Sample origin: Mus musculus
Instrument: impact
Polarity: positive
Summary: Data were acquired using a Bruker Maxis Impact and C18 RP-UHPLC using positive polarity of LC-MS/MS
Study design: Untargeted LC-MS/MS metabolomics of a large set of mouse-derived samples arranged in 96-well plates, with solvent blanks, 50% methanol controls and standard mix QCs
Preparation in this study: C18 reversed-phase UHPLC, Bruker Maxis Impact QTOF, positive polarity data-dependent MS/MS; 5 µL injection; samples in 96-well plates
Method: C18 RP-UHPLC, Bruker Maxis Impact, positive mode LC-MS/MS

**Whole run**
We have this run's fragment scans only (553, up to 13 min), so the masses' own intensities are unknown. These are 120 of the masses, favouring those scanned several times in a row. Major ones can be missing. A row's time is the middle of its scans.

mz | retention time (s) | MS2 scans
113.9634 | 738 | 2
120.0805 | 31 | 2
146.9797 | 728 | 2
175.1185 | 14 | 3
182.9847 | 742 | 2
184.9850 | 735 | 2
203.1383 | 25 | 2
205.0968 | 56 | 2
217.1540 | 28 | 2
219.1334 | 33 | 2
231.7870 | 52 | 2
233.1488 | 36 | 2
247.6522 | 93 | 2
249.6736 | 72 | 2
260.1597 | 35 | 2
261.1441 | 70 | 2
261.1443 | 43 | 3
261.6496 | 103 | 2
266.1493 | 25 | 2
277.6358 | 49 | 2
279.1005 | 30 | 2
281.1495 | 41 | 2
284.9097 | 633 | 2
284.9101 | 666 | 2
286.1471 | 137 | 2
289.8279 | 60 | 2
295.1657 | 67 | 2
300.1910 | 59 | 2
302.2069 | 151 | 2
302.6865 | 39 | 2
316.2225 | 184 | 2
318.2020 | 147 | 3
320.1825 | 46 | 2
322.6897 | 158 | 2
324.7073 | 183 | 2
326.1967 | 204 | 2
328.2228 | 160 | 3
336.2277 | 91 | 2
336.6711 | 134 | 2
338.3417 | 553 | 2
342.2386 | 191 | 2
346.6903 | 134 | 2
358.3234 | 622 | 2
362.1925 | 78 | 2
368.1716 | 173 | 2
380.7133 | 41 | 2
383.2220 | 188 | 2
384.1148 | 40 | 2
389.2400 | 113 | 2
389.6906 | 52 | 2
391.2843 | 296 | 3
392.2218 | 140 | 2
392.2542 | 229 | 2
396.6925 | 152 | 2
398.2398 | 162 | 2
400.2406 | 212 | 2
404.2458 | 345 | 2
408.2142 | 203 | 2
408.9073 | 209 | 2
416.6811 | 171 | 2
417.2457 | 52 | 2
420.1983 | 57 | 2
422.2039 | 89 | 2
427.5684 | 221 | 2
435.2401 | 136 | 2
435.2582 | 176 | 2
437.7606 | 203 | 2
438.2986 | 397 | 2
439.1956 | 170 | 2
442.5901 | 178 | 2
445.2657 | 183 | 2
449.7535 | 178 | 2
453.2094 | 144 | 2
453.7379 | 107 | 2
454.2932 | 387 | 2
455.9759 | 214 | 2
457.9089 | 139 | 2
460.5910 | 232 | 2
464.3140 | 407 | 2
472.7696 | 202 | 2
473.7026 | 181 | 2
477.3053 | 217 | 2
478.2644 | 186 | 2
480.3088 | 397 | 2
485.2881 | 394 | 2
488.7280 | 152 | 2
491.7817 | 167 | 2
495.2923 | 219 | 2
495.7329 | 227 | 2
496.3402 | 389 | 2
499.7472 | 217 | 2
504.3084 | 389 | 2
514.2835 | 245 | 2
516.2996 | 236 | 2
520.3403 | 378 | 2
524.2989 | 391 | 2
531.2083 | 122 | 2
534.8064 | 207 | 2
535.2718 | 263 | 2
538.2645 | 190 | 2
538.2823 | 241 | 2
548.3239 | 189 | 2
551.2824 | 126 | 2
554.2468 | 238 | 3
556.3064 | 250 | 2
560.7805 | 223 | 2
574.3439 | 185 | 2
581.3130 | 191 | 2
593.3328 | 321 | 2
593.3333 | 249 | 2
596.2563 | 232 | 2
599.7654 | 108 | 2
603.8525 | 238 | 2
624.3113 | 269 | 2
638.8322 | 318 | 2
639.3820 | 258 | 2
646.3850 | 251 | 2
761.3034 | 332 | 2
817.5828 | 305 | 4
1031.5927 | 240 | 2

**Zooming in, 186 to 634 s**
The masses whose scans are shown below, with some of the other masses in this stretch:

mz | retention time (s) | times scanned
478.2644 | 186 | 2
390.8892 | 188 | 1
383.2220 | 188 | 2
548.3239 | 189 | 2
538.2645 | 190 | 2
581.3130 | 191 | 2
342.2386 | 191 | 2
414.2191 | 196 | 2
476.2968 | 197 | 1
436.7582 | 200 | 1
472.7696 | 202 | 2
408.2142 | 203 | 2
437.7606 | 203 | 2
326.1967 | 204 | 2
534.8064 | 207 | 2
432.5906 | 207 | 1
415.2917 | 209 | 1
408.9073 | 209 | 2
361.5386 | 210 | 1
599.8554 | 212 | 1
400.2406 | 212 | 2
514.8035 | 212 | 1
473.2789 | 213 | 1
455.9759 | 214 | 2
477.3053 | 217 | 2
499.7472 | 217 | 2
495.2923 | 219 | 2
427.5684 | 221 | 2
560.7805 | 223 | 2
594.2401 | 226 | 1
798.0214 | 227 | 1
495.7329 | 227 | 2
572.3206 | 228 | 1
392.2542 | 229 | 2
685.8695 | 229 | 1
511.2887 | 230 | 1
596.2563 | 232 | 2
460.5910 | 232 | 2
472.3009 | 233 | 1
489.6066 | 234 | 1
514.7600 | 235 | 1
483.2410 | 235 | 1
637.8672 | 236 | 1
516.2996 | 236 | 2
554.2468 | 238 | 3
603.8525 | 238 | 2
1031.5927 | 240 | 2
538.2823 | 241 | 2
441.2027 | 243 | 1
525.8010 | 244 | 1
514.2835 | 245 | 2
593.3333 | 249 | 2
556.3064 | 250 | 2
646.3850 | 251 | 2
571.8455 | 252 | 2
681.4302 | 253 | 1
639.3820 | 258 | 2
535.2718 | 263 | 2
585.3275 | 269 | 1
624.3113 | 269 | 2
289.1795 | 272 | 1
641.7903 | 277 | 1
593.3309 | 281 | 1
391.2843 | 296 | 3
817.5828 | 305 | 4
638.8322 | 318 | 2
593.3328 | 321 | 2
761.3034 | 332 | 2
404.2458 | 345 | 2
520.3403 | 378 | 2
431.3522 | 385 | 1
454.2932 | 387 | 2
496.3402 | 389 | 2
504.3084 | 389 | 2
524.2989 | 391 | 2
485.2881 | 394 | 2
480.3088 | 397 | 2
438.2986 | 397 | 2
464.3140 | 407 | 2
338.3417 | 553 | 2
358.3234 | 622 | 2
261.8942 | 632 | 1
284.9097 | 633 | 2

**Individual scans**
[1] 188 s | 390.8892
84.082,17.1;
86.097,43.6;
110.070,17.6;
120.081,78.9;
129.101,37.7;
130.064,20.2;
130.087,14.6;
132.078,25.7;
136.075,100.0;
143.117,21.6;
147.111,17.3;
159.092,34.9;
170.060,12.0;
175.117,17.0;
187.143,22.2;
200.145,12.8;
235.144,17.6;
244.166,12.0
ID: Fragments with one fitting formula: 130.087 C6H12NO2+, 86.097 C5H12N+.

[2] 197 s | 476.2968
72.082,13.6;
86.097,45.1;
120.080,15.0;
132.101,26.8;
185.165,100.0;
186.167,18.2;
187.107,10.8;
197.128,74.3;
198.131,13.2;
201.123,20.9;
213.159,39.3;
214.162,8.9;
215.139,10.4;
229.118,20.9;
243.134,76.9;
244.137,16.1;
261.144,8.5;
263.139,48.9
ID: Fragments with one fitting formula: 86.097 C5H12N+.

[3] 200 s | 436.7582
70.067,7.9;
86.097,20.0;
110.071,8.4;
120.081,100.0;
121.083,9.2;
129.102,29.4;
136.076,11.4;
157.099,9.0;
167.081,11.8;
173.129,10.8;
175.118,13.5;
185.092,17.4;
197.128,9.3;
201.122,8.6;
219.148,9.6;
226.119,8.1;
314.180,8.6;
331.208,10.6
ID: Fragments with one fitting formula: 136.076 C8H10NO+, 110.071 C5H8N3+, 86.097 C5H12N+.

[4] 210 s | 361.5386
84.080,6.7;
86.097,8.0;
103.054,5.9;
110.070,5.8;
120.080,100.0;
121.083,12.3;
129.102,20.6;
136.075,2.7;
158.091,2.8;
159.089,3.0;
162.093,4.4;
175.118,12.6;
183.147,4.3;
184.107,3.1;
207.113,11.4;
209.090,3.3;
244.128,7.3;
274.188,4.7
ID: Fragments with one fitting formula: 110.070 C5H8N3+, 103.054 C8H7+, 84.080 C5H10N+.

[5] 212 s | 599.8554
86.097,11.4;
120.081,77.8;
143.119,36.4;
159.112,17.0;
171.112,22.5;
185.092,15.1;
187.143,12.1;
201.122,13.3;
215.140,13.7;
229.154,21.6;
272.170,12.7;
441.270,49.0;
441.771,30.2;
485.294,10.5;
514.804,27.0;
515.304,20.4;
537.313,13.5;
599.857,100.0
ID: Not annotated.

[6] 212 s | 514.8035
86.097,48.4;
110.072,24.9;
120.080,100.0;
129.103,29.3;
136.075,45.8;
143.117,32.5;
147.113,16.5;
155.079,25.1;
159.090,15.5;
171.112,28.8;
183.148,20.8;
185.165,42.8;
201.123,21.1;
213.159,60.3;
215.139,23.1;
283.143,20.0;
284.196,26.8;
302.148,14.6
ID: Unassigned.

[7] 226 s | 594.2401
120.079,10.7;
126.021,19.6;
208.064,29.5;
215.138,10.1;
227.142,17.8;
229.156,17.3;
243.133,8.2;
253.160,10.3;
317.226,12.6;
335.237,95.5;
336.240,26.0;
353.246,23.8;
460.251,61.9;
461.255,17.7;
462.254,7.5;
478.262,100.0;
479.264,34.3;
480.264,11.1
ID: C26H44NO10S2+; most likely C26H43NO10S2 as [M+H]+. No structure assigned. Likely class: Steroids and steroid derivatives.
Peak assignments: 480.264 C22H42NO8S+ loss of C4H2O2S; 460.251 C22H38NO9+ loss of C4H6OS2; 353.246 C24H33O2+; 335.237 C24H31O+; 317.226 C24H29+; 253.160 C15H25OS+; 227.142 C16H19O+; 208.064 C7H14NO4S+; 126.021 C2H8NO3S+
Chance of each structure for C26H43NO10S2 [M+H]+: CC(CCC(=O)NCCS(=O)(=O)O)C1CCC2C3C(=O)CC4CC(OS(=O)(=O)O)CCC4(C)C3CC(O)C12C (in silico): 4%; CC(CCC(=O)NCCS(=O)(=O)O)C1CCC2C3C(OS(=O)(=O)O)CC4CC(=O)CCC4(C)C3CC(O)C12C (in silico): 3%; CC(CCC(=O)NCCS(=O)(=O)O)C1CCC2C3C(O)CC4CC(=O)CCC4(C)C3CC(OS(=O)(=O)O)C12C (in silico): 3%; other: 90%

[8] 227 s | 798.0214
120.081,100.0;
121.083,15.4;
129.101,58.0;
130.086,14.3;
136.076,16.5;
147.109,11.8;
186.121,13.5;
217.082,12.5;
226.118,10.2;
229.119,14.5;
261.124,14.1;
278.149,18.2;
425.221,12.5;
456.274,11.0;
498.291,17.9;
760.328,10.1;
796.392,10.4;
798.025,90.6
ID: Fragments with one fitting formula: 136.076 C8H10NO+.

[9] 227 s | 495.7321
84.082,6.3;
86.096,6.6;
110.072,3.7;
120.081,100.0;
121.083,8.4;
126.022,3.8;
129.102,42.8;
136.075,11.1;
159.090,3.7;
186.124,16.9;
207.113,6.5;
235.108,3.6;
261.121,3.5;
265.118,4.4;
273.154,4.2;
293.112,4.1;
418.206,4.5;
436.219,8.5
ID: Fragments with one fitting formula: 86.096 C5H12N+.

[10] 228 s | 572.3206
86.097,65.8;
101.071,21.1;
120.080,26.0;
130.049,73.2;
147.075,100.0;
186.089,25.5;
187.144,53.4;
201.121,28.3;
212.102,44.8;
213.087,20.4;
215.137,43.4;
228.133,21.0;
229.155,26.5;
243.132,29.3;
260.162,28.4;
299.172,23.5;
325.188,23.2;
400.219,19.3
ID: Fragments with one fitting formula: 130.049 C5H8NO3+, 101.071 C4H9N2O+, 86.097 C5H12N+.

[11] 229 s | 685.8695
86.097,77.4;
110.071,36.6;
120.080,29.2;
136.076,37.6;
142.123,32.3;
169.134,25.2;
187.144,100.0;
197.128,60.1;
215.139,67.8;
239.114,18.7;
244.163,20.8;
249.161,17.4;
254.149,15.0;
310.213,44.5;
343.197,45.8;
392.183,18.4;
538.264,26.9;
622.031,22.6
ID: Fragments with one fitting formula: 142.123 C8H16NO+, 136.076 C8H10NO+, 110.071 C5H8N3+, 86.097 C5H12N+.

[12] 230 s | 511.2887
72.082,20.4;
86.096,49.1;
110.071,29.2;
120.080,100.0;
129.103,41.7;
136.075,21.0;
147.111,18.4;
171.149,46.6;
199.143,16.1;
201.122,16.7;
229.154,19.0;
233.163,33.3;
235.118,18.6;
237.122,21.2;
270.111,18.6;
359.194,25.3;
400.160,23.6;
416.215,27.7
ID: Fragments with one fitting formula: 171.149 C9H19N2O+, 86.096 C5H12N+.

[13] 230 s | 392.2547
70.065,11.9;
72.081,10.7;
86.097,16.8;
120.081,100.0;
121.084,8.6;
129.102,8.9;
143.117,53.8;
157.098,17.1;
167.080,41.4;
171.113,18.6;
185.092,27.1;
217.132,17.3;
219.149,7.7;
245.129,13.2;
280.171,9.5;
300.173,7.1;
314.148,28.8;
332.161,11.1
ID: C21H34N3O4+; most likely C21H33N3O4 as [M+H]+. No structure assigned.
Peak assignments: 219.149 C13H19N2O+ loss of C8H15NO3; 217.132 C13H17N2O+ loss of C8H17NO3; 185.092 C8H13N2O3+; 171.113 C8H15N2O2+; 167.080 C8H11N2O2+; 157.098 C7H13N2O2+; 143.117 C7H15N2O+; 86.097 C5H12N+; 72.081 C4H10N+; 70.065 C4H8N+
Chance of each structure for C21H33N3O4 [M+H]+: Phe-Ile-Ile, CCC(C)C(NC(=O)C(NC(=O)C(N)Cc1ccccc1)C(C)CC)C(=O)O: 8%; Phe-Leu-Ile, CCC(C)C(NC(=O)C(CC(C)C)NC(=O)C(N)Cc1ccccc1)C(=O)O: 5%; Ile-Phe-Ile, CCC(C)C(N)C(=O)NC(Cc1ccccc1)C(=O)NC(C(=O)O)C(C)CC: 4%; other: 83%

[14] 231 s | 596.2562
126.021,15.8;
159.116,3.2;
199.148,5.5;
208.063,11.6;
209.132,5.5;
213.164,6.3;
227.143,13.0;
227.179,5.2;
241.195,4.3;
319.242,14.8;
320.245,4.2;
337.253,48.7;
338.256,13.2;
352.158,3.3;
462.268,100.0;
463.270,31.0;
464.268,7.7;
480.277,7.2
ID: [M+H]+ of C26H45NO10S2; a weak lead is 3-Sulfocholyltaurine, CC(CCC(=O)NCCS(=O)(=O)O)C1CCC2C3C(O)CC4CC(OS(=O)(=O)O)CCC4(C)C3CC(O)C12C or something close to it. Likely class: Steroids and steroid derivatives.
Peak assignments: 480.277 C22H42NO10+ loss of C4H4S2; 464.268 C22H42NO7S+ loss of C4H4O3S; 337.253 C24H33O+; 319.242 C24H31+; 241.195 C18H25+; 227.179 C17H23+; 227.143 C16H19O+; 213.164 C16H21+; 209.132 C16H17+; 208.063 C7H14NO4S+; 199.148 C15H19+; 126.021 C2H8NO3S+
Chance of each structure for C26H45NO10S2 [M+H]+: 3-Sulfocholyltaurine, CC(CCC(=O)NCCS(=O)(=O)O)C1CCC2C3C(O)CC4CC(OS(=O)(=O)O)CCC4(C)C3CC(O)C12C: 40%; CC(CCC(=O)NCCS(=O)(=O)O)C1CCC2C3C(OS(=O)(=O)O)CC4CC(O)CCC4(C)C3CC(O)C12C: 13%; CC(CCC(=O)NCCS(=O)(=O)O)C1CCC2C3C(OS(=O)(=O)O)C(O)C4CC(O)CCC4(C)C3CCC12C: 6%; other: 41%

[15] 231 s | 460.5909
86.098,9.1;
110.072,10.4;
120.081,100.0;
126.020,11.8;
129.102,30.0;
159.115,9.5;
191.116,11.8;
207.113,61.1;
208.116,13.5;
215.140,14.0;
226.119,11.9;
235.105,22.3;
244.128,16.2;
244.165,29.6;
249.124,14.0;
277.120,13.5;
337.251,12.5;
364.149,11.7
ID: Unknown.

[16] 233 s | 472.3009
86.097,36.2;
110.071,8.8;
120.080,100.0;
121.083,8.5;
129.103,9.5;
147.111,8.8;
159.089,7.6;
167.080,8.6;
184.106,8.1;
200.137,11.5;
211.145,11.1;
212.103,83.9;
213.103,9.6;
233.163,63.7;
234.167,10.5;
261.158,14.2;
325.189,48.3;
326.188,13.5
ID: Fragments with one fitting formula: 86.097 C5H12N+.

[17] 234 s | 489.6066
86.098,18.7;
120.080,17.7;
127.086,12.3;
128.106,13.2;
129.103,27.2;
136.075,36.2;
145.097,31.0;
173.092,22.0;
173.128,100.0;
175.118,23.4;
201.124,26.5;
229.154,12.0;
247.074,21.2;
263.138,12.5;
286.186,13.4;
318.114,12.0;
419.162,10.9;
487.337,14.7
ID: Fragments with one fitting formula: 145.097 C6H13N2O2+, 127.086 C6H11N2O+.

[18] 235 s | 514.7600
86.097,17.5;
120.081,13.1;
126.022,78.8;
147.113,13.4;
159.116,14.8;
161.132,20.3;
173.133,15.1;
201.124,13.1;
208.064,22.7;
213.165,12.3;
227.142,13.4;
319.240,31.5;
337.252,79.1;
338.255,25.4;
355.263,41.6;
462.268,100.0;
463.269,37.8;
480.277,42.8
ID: Fragments with one fitting formula: 161.132 C12H17+, 159.116 C12H15+, 86.097 C5H12N+.

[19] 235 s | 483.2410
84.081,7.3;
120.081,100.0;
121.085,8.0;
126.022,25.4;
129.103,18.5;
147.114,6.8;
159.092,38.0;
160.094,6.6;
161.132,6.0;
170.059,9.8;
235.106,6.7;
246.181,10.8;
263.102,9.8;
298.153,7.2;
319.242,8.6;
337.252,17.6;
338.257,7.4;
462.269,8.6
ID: Fragments with one fitting formula: 161.132 C12H17+, 159.092 C10H11N2+, 84.081 C5H10N+.

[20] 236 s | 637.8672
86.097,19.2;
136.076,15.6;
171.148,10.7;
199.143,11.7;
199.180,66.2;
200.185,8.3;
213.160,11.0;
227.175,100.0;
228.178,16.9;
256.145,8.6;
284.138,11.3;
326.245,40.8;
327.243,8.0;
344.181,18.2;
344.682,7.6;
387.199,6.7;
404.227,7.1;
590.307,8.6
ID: Fragments with one fitting formula: 136.076 C8H10NO+, 86.097 C5H12N+.

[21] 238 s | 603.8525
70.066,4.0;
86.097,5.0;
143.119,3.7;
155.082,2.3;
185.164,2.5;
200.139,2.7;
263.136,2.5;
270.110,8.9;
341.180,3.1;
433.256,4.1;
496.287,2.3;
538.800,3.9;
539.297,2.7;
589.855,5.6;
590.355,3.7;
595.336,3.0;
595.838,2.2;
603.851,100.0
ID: Unknown.

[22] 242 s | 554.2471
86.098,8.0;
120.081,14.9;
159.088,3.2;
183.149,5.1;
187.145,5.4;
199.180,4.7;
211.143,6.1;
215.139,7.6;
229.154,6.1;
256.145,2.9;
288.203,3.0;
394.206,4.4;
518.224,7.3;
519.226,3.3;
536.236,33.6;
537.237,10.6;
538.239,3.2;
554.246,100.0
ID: Mass differences fit H2O to 536.236, 2 H2O to 518.224.

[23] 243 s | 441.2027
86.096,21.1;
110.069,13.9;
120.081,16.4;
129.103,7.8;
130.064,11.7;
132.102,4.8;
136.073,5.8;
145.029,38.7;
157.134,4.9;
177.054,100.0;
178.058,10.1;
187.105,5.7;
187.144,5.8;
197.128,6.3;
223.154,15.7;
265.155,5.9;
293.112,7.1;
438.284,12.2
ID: Tentatively Diferuloyl putrescine, COc1cc(C=CC(=O)NCCCCNC(=O)C=Cc2ccc(O)c(OC)c2)ccc1O (C24H28N2O6, [M+H]+).
Peak assignments: 293.112 C14H17N2O5+ loss of C10H12O; 265.155 C14H21N2O3+ loss of C10H8O3; 197.128 C10H17N2O2+; 187.144 C9H19N2O2+; 177.054 C10H9O3+; 157.134 C8H17N2O+; 145.029 C9H5O2+; 132.102 C6H14NO2+; 130.064 C9H8N+; 86.096 C5H12N+
Chance of each structure for C24H28N2O6 [M+H]+: Diferuloyl putrescine, COc1cc(C=CC(=O)NCCCCNC(=O)C=Cc2ccc(O)c(OC)c2)ccc1O: 68%; COc1cc(C=CC(=O)N(CCCCN)C(=O)C=Cc2ccc(O)c(OC)c2)ccc1O: 5%; other: 27%

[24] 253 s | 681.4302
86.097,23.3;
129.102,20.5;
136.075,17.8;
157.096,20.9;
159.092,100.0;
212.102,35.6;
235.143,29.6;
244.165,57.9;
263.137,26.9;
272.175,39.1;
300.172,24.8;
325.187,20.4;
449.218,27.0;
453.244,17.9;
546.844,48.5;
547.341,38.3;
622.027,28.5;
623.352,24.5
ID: Fragments with one fitting formula: 159.092 C10H11N2+, 86.097 C5H12N+.

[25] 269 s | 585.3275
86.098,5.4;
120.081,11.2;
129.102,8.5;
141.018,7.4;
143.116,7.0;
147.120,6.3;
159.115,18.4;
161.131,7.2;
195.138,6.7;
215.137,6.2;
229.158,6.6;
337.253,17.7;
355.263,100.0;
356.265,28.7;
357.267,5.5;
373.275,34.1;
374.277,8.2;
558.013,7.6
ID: Fragments with one fitting formula: 141.018 C6H5O4+.

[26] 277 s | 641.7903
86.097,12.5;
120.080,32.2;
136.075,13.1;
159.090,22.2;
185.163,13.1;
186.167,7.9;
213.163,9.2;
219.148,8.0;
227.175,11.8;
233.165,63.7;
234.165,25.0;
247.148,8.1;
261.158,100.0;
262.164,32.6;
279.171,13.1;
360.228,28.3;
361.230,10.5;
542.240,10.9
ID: Fragments with one fitting formula: 86.097 C5H12N+.

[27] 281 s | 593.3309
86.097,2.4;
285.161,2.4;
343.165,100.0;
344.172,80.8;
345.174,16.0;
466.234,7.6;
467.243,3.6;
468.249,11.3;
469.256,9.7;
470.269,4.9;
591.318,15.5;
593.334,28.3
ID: C33H45N4O6+; most likely C33H44N4O6 as [M+H]+. No structure assigned. Likely class: Tetrapyrroles and derivatives.
Peak assignments: 593.334 precursor; 470.269 C31H36NO3+ loss of C2H9N3O3; 468.249 C26H34N3O5+ loss of C7H11NO; 466.234 C26H32N3O5+ loss of C7H13NO; 344.172 C19H24N2O4+•; 343.165 C19H23N2O4+
Chance of each structure for C33H44N4O6 [M+H]+: CCC1=C(C)C(Cc2[nH]c(C=C3N=C(CC4NC(=O)C(C)C4CC)C(C)=C3CCC(=O)O)c(CCC(=O)O)c2C)NC1=O (in silico): 16%; other: 84%

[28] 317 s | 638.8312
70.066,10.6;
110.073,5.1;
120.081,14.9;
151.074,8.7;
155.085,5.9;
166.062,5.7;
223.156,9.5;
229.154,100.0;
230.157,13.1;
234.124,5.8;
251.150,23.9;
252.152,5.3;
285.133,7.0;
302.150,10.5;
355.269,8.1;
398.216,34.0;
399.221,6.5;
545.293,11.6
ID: Fragments with one fitting formula: 155.085 C12H11+.

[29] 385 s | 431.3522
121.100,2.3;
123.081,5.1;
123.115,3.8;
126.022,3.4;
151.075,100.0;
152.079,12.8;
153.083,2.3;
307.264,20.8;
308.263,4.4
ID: C28H47O3+; most likely C28H46O3 as [M+H]+. No structure assigned. Likely class: Prenol lipids.
Peak assignments: 307.264 C20H35O2+ loss of C8H12O; 151.075 C9H11O2+; 123.081 C8H11O+
Chance of each structure for C28H46O3 [M+H]+: Cc1c(O)cc2c(c1C)OC(C)(CCCC(C)CCCC(C)CCCC(C)C=O)CC2 (in silico): 8%; Cc1c(O)cc2c(c1C)OC(C)(CCCC(C)CCCC(C)CCCC(C)C)CC2=O: 4%; Cc1c(O)cc2c(c1C)OC(C)(CCCC(C)CCCC(C)CCC1OC1(C)C)CC2 (in silico): 3%; other: 85%

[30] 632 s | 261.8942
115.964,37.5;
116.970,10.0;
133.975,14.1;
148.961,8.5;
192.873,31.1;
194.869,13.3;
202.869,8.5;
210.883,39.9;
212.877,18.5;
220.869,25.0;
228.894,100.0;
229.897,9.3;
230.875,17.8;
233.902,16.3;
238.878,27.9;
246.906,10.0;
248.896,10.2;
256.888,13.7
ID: Likely inorganic or metal-containing ion.

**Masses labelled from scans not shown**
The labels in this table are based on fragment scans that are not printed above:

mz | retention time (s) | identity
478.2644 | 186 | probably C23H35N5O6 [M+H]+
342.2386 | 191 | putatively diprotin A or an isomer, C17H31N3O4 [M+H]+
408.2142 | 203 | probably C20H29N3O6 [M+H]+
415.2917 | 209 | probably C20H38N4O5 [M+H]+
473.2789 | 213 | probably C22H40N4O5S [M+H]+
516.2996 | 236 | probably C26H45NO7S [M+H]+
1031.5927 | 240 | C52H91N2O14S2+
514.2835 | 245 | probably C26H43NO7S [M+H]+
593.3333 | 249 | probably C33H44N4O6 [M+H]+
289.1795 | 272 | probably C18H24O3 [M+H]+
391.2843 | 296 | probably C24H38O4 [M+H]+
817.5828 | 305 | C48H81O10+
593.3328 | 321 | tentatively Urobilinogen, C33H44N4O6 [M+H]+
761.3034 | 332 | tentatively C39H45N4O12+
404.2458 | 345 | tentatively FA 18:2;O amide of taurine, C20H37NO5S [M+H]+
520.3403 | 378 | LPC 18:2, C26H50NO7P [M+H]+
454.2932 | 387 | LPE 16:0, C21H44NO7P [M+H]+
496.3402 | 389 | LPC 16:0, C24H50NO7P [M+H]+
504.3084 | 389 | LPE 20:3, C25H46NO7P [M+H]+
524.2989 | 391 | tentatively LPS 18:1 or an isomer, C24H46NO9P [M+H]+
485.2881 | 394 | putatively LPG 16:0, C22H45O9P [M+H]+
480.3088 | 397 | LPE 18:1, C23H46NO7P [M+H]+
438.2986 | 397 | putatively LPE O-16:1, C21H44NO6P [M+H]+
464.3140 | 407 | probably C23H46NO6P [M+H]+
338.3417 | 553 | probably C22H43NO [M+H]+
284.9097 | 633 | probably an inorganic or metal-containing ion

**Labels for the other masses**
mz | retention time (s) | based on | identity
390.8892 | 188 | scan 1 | no label
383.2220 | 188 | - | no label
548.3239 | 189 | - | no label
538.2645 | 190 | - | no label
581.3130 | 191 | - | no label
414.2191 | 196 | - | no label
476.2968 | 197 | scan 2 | no label
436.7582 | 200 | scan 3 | no label
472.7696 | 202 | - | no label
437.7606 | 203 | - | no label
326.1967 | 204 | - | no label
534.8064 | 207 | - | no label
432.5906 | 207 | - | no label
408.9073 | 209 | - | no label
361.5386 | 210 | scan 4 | no label
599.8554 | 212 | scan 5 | no label
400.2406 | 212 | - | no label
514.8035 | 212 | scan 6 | no label
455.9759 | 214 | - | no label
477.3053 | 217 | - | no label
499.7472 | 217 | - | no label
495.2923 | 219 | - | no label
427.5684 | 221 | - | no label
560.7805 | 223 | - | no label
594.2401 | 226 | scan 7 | probably C26H43NO10S2 [M+H]+
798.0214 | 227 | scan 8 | no label
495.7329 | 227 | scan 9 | no label
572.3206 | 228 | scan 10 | no label
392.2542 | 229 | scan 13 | probably C21H33N3O4 [M+H]+
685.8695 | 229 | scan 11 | no label
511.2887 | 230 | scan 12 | no label
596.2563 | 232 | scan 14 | tentatively 3-Sulfocholyltaurine or an isomer, C26H45NO10S2 [M+H]+
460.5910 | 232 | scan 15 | no label
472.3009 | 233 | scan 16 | no label
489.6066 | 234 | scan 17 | no label
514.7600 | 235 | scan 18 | no label
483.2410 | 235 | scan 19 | no label
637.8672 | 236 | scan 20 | no label
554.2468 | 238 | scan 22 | no label
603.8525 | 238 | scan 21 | no label
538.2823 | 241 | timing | probably [M+Na]+ of the molecule that gives 516.2996 (C26H45NO7S)
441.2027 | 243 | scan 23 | tentatively Diferuloyl putrescine, C24H28N2O6 [M+H]+
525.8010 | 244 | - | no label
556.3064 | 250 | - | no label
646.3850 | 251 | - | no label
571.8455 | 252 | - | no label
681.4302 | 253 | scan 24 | no label
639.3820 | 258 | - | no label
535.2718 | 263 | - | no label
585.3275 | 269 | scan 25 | no label
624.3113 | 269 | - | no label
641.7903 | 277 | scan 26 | no label
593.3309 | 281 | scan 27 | probably C33H44N4O6 [M+H]+
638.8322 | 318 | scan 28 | no label
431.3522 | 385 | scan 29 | probably C28H46O3 [M+H]+
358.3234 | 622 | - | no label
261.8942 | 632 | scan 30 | probably an inorganic or metal-containing ion

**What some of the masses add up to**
- At 236 s, 2 masses probably come from one molecule, C26H45NO7S: 516.2996 [M+H]+ and 538.2823 [M+Na]+.